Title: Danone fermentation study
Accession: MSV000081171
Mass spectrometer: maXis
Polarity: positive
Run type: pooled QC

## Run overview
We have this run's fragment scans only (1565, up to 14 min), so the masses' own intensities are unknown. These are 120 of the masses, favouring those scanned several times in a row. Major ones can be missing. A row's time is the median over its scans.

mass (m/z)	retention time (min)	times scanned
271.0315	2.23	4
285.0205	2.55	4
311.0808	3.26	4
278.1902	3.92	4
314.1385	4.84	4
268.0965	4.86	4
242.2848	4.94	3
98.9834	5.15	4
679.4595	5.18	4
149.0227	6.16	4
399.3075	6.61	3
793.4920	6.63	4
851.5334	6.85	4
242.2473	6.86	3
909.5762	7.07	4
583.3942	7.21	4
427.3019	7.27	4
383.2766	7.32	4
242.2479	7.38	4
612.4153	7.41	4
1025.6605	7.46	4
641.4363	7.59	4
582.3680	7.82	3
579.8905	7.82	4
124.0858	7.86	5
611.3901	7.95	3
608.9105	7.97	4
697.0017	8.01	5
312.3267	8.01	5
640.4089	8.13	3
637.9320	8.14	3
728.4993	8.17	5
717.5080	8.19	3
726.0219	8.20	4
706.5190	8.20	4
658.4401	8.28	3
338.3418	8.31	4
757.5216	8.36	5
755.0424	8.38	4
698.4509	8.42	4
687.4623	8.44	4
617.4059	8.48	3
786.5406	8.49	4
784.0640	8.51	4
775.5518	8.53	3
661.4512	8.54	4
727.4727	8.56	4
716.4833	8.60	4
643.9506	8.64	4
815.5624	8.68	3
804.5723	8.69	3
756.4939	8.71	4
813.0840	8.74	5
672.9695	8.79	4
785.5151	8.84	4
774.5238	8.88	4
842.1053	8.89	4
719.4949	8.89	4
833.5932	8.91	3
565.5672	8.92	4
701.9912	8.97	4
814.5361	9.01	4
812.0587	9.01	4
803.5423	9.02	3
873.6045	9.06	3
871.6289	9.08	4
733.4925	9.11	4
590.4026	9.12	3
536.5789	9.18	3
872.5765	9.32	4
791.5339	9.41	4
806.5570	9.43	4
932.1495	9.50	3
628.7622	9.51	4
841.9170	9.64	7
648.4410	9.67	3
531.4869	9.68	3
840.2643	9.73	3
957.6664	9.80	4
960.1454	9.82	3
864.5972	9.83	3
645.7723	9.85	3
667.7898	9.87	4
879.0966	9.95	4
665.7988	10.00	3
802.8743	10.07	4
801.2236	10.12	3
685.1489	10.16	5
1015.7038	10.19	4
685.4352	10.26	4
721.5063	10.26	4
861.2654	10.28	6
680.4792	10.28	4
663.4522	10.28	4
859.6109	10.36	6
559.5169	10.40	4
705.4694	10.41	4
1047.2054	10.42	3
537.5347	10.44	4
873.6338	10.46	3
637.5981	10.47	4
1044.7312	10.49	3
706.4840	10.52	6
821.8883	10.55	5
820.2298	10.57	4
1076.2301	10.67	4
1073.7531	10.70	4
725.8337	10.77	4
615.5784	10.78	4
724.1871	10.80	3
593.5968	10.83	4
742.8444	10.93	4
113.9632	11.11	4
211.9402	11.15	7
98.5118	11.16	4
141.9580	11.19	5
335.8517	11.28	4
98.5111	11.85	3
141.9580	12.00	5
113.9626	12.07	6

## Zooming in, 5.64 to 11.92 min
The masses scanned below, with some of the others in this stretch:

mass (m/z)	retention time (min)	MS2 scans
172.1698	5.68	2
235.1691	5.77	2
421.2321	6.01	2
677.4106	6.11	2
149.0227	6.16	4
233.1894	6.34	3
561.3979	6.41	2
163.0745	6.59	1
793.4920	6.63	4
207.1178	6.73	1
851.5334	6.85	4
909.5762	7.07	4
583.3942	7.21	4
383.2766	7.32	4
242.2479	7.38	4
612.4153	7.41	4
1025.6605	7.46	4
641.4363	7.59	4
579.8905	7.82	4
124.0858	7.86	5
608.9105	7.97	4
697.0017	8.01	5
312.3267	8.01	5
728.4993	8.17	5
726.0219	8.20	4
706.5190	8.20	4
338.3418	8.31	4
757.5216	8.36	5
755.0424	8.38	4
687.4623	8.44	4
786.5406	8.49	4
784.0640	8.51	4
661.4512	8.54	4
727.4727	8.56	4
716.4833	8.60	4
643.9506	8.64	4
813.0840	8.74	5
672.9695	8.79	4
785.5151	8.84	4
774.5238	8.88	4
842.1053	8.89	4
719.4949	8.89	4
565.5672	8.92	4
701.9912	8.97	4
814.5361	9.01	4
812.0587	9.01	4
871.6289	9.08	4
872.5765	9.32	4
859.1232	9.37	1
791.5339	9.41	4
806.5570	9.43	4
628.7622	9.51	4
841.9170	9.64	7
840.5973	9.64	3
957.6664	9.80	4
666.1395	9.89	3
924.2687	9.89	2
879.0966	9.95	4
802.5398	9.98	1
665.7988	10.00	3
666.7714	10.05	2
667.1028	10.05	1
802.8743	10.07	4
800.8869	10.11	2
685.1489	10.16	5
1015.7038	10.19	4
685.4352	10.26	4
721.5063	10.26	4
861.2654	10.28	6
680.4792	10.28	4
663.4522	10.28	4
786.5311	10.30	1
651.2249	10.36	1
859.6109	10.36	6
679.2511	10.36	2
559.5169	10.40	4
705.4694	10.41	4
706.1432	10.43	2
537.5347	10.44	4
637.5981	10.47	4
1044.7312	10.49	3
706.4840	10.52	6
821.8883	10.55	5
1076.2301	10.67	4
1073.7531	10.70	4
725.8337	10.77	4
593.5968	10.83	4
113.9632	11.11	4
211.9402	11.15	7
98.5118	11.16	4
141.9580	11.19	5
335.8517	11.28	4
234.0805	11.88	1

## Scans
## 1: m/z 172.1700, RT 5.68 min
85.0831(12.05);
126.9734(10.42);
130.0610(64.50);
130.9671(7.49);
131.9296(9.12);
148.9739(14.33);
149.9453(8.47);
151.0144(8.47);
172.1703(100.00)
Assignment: Best ion formula, uncertain: C10H22NO+.

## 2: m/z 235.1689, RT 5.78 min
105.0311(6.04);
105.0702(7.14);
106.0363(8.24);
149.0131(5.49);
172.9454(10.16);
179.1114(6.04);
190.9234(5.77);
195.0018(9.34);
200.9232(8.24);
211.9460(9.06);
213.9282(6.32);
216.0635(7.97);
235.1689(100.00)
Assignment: Ion formula C15H23O2+; adduct and structure open. This scan alone may not settle the call.

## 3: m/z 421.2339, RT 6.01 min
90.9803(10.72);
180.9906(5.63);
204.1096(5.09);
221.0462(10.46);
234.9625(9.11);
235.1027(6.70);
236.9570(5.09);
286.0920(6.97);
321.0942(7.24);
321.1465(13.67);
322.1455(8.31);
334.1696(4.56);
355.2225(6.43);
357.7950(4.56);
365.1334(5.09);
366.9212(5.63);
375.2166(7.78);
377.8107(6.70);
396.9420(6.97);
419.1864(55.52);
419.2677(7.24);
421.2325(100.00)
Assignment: Ion formula C18H39NaO7P+; adduct and structure open. This scan alone may not settle the call.

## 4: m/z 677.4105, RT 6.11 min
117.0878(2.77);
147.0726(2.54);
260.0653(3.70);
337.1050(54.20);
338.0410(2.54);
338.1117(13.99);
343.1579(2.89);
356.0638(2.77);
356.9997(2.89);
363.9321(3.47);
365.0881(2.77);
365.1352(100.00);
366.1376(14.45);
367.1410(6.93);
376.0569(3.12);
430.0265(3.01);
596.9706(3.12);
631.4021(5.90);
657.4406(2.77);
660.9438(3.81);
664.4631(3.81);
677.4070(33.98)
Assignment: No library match. Candidate ion formulas, none certain: C35H57N4O9+ 0.14.

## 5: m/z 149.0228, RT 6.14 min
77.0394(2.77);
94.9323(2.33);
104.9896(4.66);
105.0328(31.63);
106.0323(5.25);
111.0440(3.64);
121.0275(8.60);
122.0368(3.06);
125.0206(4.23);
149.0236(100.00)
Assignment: Ion formula C8H5O3+; adduct and structure open. This scan alone may not settle the call. (p = 0.97).
Assigned peaks: m/z 77.0394 C6H5+ loss of C2O3; m/z 105.0328 C7H5O+ loss of CO2; m/z 121.0275 C7H5O2+ loss of CO; m/z 149.0236 precursor

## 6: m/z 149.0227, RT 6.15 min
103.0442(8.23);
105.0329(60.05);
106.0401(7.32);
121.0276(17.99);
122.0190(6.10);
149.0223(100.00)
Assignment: Best ion formula, uncertain: C8H5O3+. (p = 0.66).
Assigned peaks: m/z 105.0329 C7H5O+ loss of CO2; m/z 121.0276 C7H5O2+ loss of CO; m/z 149.0223 precursor

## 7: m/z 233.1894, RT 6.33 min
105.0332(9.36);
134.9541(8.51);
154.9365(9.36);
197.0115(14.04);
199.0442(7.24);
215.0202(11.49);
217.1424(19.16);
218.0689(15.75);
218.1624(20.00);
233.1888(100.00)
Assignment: Best ion formula, uncertain: C16H25O+. This scan alone may not settle the call.

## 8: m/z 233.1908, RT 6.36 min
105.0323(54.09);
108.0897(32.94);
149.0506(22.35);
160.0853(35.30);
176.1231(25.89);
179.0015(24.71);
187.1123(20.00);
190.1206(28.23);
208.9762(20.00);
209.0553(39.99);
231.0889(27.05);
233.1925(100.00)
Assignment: Best ion formula, uncertain: C16H25O+. This scan alone may not settle the call.

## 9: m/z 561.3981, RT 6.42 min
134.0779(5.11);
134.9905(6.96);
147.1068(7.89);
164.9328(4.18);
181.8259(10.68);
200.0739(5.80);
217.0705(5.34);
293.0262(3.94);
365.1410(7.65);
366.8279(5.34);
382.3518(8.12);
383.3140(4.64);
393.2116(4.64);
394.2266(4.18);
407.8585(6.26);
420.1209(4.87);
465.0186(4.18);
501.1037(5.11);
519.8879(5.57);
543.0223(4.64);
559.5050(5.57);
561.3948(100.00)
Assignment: Best ion formula, uncertain: C28H58NaO9+.

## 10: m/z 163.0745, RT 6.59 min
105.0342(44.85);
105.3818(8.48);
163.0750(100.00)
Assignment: Best ion formula, uncertain: C10H11O2+. Possibly formed in the source. (p = 0.72).
Assigned peaks: m/z 105.0342 C7H5O+ loss of C3H6O; m/z 163.0750 precursor

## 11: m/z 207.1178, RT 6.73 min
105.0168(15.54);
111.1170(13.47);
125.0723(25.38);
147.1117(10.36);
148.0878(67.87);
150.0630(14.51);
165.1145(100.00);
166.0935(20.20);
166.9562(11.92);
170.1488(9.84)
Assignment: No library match. No confident formula. By mass alone: 111.1170 C8H15+.

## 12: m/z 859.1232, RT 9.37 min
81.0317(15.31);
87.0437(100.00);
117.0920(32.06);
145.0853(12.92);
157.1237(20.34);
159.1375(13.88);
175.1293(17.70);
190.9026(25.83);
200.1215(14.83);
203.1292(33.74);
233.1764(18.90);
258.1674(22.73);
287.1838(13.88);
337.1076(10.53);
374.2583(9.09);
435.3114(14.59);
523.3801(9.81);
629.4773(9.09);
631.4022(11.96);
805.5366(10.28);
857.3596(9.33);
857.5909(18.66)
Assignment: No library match. No confident formula. By mass alone: 87.0437 C4H7O2+.

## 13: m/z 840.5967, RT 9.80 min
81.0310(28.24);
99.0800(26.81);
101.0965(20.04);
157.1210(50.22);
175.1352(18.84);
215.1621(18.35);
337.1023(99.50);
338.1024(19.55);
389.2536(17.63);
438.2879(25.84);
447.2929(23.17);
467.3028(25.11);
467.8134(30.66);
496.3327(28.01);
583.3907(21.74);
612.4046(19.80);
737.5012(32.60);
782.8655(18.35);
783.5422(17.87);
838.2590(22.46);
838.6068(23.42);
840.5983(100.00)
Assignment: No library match. No confident formula. By mass alone: 101.0965 C6H13O+.

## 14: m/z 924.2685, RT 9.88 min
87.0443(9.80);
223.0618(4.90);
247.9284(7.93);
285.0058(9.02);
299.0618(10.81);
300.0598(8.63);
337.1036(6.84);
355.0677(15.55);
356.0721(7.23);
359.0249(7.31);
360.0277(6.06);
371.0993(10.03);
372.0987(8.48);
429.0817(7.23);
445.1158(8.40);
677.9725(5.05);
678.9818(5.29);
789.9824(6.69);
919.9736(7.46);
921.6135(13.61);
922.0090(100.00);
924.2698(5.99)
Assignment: Reads as siloxane background ion. This scan alone may not settle the call. (p = 0.93)

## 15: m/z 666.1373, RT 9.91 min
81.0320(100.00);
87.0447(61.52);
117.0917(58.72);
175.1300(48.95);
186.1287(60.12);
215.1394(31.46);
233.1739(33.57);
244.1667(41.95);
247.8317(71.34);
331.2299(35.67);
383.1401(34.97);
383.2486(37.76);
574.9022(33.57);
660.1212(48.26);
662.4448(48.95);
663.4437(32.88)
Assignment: Reads as inorganic or metal-containing ion. This scan alone may not settle the call. (p = 0.74)

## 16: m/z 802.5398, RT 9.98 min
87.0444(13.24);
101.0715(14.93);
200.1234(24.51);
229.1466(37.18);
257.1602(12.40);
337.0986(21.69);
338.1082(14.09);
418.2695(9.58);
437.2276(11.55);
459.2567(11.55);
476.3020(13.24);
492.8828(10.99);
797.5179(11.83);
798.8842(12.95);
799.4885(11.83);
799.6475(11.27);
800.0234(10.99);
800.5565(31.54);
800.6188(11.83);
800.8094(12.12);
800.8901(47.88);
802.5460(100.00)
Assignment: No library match. No confident formula. By mass alone: 101.0715 C4H9N2O+, 87.0444 C4H7O2+.

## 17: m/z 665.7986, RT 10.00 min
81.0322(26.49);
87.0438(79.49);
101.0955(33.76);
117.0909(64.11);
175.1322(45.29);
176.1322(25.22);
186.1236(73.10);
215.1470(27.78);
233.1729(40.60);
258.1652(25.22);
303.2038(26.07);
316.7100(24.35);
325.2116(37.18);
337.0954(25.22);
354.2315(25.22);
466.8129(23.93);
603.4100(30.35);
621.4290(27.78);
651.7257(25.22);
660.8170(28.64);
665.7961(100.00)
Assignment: Reads as inorganic or metal-containing ion. This scan alone may not settle the call. (p = 0.62)

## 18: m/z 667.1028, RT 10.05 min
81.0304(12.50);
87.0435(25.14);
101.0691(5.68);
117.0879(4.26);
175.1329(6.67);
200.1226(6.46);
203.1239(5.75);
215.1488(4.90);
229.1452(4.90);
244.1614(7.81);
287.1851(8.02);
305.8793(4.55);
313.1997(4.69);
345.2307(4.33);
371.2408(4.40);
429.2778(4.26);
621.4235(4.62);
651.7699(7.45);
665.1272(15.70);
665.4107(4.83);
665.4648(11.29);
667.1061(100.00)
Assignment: Reads as inorganic or metal-containing ion. This scan alone may not settle the call. (p = 0.75)

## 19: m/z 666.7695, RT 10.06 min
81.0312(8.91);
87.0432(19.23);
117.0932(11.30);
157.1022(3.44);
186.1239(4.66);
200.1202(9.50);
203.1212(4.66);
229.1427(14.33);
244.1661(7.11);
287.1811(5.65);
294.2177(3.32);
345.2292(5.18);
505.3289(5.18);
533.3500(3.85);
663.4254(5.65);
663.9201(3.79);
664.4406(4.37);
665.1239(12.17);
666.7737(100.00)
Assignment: Reads as inorganic or metal-containing ion. This scan alone may not settle the call. (p = 0.77)

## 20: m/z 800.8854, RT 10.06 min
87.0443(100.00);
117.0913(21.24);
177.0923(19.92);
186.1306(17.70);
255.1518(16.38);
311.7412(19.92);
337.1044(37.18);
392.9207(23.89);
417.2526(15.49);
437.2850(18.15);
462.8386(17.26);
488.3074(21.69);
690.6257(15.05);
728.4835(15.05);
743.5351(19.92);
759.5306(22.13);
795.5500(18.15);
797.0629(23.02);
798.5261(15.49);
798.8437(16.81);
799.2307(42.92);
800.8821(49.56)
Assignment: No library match. No confident formula. By mass alone: 117.0913 C6H13O2+, 87.0443 C4H7O2+.

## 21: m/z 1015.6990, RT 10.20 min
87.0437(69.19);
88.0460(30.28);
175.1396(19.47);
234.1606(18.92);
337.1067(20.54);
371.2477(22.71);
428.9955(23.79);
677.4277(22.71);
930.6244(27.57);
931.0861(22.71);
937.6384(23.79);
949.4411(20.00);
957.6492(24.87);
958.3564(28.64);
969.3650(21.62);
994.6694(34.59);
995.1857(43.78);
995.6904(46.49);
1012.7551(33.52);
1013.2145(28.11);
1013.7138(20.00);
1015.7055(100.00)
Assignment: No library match. No confident formula. Mass differences fit HF to 995.6904. By mass alone: 87.0437 C4H7O2+.

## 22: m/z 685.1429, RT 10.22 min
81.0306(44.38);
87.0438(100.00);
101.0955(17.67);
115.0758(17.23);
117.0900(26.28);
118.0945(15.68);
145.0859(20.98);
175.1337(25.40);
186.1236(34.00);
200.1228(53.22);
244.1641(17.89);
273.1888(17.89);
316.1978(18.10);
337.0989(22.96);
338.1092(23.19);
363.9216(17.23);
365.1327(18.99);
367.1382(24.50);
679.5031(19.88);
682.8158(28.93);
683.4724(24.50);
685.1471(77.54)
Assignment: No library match. No confident formula. By mass alone: 145.0859 C7H13O3+, 115.0758 C6H11O2+, 87.0438 C4H7O2+.

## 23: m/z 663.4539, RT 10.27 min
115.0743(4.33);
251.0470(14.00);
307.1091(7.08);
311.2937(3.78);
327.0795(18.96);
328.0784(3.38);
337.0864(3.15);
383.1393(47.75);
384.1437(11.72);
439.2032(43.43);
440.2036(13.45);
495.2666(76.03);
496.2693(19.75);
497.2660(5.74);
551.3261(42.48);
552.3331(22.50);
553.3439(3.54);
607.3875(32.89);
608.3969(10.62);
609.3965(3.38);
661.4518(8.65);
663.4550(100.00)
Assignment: Tris(2,4-di-tert-butylphenyl)phosphate, C42H63O4P, [M+H]+, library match (level 2). SMILES CC(C)(C)c1ccc(OP(=O)(Oc2ccc(C(C)(C)C)cc2C(C)(C)C)Oc2ccc(C(C)(C)C)cc2C(C)(C)C)c(C(C)(C)C)c1 Isomers are not excluded.
Assigned peaks: m/z 383.1393 C22H24O4P+; m/z 439.2032 C26H32O4P+; m/z 495.2666 C30H40O4P+; m/z 551.3261 C34H48O4P+; m/z 552.3331 C34H49O4P+•; m/z 607.3875 C38H56O4P+ loss of C4H8; m/z 608.3969 C38H57O4P+•; m/z 663.4550 precursor

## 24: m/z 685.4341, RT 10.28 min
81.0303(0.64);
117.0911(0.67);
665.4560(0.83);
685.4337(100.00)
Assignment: Appears at about the same time as scan 23, and the two masses fit one molecule, C42H63O4P, as [M+H]+ there and [M+Na]+ here. So this ion is probably C42H63NaO4P+.

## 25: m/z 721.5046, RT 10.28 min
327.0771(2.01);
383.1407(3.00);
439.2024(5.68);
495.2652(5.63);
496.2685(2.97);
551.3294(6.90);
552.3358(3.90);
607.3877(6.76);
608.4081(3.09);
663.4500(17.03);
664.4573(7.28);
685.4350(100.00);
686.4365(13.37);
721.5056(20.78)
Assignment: Best ion formula, uncertain: C44H70N2O4P+. This ion alone may not settle the call. Some main peaks are unassigned, so the spectrum may be mixed.

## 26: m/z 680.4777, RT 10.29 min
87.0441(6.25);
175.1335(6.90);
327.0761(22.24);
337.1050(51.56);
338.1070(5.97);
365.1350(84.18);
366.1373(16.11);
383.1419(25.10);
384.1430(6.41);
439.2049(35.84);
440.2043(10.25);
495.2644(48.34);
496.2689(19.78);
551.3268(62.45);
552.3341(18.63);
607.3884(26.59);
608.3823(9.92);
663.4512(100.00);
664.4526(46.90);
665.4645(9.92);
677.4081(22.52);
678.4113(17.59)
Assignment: Elutes with scan 23, and the two masses fit one molecule, C42H63O4P, as [M+H]+ there and [M+NH4]+ here. [M+NH4]+ of C42H63O4P, probably Tris(2,4-di-tert-butylphenyl)phosphate, CC(C)(C)c1ccc(OP(=O)(Oc2ccc(C(C)(C)C)cc2C(C)(C)C)Oc2ccc(C(C)(C)C)cc2C(C)(C)C)c(C(C)(C)C)c1. (p = 0.79).
Possible structures for C42H63O4P [M+NH4]+ (probability): Tris(2,4-di-tert-butylphenyl)phosphate, CC(C)(C)c1ccc(OP(=O)(Oc2ccc(C(C)(C)C)cc2C(C)(C)C)Oc2ccc(C(C)(C)C)cc2C(C)(C)C)c(C(C)(C)C)c1 (0.79); not listed (0.21)
Assigned peaks: m/z 327.0761 C18H16O4P+; m/z 383.1419 C22H24O4P+; m/z 439.2049 C26H32O4P+; m/z 495.2644 C30H40O4P+; m/z 551.3268 C34H48O4P+; m/z 552.3341 C34H49O4P+•; m/z 607.3884 C38H56O4P+ loss of C4H11N; m/z 608.3823 C37H55NO4P+ loss of C5H12; m/z 663.4512 C42H64O4P+ loss of NH3

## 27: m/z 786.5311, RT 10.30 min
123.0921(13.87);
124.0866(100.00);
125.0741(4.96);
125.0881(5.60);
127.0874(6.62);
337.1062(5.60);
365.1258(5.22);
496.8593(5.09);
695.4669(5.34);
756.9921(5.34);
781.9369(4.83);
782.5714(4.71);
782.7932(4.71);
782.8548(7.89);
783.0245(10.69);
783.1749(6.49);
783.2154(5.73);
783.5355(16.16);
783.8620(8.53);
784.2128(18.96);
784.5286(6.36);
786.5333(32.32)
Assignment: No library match. No confident formula. By mass alone: 124.0866 C6H10N3+, 123.0921 C7H11N2+.

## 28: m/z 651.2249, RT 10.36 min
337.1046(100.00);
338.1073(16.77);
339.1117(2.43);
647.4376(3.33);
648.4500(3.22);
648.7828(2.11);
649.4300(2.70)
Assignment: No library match. Candidate ion formulas, none certain: C35H41O8P2+ 0.12.

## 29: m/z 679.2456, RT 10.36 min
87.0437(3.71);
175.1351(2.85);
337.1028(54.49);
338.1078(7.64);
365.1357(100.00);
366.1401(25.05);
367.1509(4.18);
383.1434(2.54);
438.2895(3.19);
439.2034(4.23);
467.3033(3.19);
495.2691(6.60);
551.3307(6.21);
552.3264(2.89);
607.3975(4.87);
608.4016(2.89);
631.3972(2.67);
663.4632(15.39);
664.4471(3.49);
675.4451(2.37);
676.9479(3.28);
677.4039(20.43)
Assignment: Best ion formula, uncertain: C35H35N8O5S+. This scan alone may not settle the call. (p = 0.73).
Possible structures for C35H34N8O5S [M+H]+ (probability): [C-]#[N+]C(=Cc1cc2c(s1)-c1ccc(N(C)CCOC(=O)NCc3ccc(COc4nc(N)nc5nc[nH]c45)cc3)cc1C2(C)C)C(=O)OC (0.13); COC(=O)C(C#N)=Cc1cc2c(s1)-c1ccc(N(C)CCOC(=O)NCc3ccc(COc4nc(N)nc5nc[nH]c45)cc3)cc1C2(C)C (0.08); not listed (0.79)

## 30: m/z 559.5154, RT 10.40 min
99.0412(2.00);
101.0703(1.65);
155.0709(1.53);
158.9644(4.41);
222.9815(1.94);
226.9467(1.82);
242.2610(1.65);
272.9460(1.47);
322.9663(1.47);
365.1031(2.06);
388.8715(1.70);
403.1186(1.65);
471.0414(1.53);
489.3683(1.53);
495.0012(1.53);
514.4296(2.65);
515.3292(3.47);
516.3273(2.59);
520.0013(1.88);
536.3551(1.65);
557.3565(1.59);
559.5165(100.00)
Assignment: Ion formula C34H68N2NaO2+; adduct and structure open. This ion alone may not settle the call.

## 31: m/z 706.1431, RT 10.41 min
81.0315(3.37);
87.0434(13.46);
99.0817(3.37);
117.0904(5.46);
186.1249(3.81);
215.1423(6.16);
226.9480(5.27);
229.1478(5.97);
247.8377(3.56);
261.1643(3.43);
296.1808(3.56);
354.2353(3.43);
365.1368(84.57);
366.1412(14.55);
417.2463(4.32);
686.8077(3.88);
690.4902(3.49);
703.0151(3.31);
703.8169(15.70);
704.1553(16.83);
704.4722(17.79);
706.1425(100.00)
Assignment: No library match. Candidate ion formulas, none certain: C31H32NO16S+ 0.14. By mass alone: 87.0434 C4H7O2+.

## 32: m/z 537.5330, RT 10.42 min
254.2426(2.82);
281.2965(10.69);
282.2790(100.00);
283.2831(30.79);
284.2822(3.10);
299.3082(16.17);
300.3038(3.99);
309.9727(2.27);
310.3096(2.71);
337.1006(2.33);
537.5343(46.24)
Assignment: [M+H]+ of C34H68N2O2; a weak lead is N-[2-(hexadecanoylamino)ethyl]hexadecanamide, CCCCCCCCCCCCCCCC(=O)NCCNC(=O)CCCCCCCCCCCCCCC or something close to it. This scan alone may not settle the call. (p = 0.69).
Assigned peaks: m/z 282.2790 C18H36NO+; m/z 537.5343 precursor

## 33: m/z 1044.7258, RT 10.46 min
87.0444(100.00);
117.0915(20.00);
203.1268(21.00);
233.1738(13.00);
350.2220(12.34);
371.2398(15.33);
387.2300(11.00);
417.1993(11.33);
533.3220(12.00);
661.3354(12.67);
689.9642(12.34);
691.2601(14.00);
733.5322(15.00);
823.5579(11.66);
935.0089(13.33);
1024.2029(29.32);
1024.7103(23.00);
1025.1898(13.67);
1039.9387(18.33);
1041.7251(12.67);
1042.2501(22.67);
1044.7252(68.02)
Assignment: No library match. No confident formula. By mass alone: 117.0915 C6H13O2+, 87.0444 C4H7O2+.

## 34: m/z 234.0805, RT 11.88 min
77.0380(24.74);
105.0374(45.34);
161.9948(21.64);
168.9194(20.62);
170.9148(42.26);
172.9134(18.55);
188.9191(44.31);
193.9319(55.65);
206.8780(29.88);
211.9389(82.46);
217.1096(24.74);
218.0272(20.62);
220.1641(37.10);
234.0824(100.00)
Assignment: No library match. No confident formula. Mass differences fit C5H7NO3 to 105.0374. By mass alone: 77.0380 C6H5+.

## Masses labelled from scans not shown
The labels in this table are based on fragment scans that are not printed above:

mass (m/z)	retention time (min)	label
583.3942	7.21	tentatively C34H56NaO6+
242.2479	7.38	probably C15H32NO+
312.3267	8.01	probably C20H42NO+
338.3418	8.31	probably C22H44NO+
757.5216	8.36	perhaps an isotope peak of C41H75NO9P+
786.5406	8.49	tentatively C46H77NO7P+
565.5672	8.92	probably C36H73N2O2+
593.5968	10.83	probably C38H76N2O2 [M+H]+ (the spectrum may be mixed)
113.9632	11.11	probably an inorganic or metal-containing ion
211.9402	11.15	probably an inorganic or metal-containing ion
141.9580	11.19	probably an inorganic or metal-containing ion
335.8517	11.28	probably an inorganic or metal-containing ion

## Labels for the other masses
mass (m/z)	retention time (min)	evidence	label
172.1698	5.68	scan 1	tentatively C10H22NO+
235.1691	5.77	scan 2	probably C15H23O2+
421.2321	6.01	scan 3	probably C18H39NaO7P+
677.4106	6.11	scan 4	unknown
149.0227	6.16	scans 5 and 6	probably C8H5O3+
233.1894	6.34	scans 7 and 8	tentatively C16H25O+
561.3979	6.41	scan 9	tentatively C28H58NaO9+
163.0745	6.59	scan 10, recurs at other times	tentatively C10H11O2+ (perhaps background, or a peak's tail)
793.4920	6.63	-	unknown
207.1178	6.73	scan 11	unknown
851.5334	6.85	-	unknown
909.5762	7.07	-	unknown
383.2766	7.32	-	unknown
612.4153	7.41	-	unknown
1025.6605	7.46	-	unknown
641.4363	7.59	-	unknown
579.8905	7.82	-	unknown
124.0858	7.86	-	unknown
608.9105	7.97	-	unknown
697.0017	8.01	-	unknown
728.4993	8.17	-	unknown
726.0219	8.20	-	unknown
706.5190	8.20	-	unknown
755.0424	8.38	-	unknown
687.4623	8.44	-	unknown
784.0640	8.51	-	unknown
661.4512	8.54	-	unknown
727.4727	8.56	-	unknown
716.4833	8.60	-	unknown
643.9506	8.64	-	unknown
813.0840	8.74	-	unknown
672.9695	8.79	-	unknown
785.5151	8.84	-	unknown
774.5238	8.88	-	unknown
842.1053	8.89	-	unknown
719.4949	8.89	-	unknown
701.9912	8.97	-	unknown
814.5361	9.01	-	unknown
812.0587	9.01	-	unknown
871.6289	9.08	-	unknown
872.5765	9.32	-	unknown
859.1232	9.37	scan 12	unknown
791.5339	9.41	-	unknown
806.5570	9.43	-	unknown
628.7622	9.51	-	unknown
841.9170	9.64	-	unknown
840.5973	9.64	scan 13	unknown
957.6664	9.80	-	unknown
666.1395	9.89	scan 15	probably an inorganic or metal-containing ion
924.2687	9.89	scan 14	probably a siloxane background ion
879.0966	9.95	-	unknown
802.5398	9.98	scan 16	unknown
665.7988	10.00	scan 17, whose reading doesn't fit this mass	unknown
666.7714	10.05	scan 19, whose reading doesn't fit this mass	unknown
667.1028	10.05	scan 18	probably an inorganic or metal-containing ion
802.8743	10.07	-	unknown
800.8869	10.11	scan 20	unknown
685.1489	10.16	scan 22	unknown
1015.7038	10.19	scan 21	unknown
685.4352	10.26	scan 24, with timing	probably [M+Na]+ of the molecule that gives 663.4522 (putatively Tris(2,4-di-tert-butylphenyl)phosphate), usually a lab contaminant
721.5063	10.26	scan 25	tentatively C44H70N2O4P+ (the spectrum may be mixed)
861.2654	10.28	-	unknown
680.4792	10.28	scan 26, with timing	probably [M+NH4]+ of the molecule that gives 663.4522 (putatively Tris(2,4-di-tert-butylphenyl)phosphate), usually a lab contaminant
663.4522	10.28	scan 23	putatively Tris(2,4-di-tert-butylphenyl)phosphate, C42H63O4P [M+H]+, usually a lab contaminant
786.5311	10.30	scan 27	unknown
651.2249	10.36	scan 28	unknown
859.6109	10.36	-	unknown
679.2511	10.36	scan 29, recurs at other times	tentatively C35H35N8O5S+ (perhaps background, or a peak's tail)
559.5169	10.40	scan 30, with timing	probably [M+Na]+ of the molecule that gives 537.5347 (tentatively N-[2-(hexadecanoylamino)ethyl]hexadecanamide or an isomer), usually a lab contaminant
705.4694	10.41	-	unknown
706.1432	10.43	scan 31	unknown
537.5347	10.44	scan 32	tentatively N-[2-(hexadecanoylamino)ethyl]hexadecanamide or an isomer, C34H68N2O2 [M+H]+, usually a lab contaminant
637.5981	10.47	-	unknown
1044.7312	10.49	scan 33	unknown
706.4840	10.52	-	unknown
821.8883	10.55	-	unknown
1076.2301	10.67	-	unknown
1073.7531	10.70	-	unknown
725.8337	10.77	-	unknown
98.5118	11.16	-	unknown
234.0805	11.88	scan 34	unknown

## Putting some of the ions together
- At 10.28 min, 3 masses probably come from one molecule, putatively Tris(2,4-di-tert-butylphenyl)phosphate (C42H63O4P), usually a lab contaminant: 663.4522 [M+H]+, 685.4352 [M+Na]+ and 680.4792 [M+NH4]+.
- At 10.44 min, 2 masses probably come from one molecule, tentatively N-[2-(hexadecanoylamino)ethyl]hexadecanamide or an isomer (C34H68N2O2), usually a lab contaminant: 537.5347 [M+H]+ and 559.5169 [M+Na]+.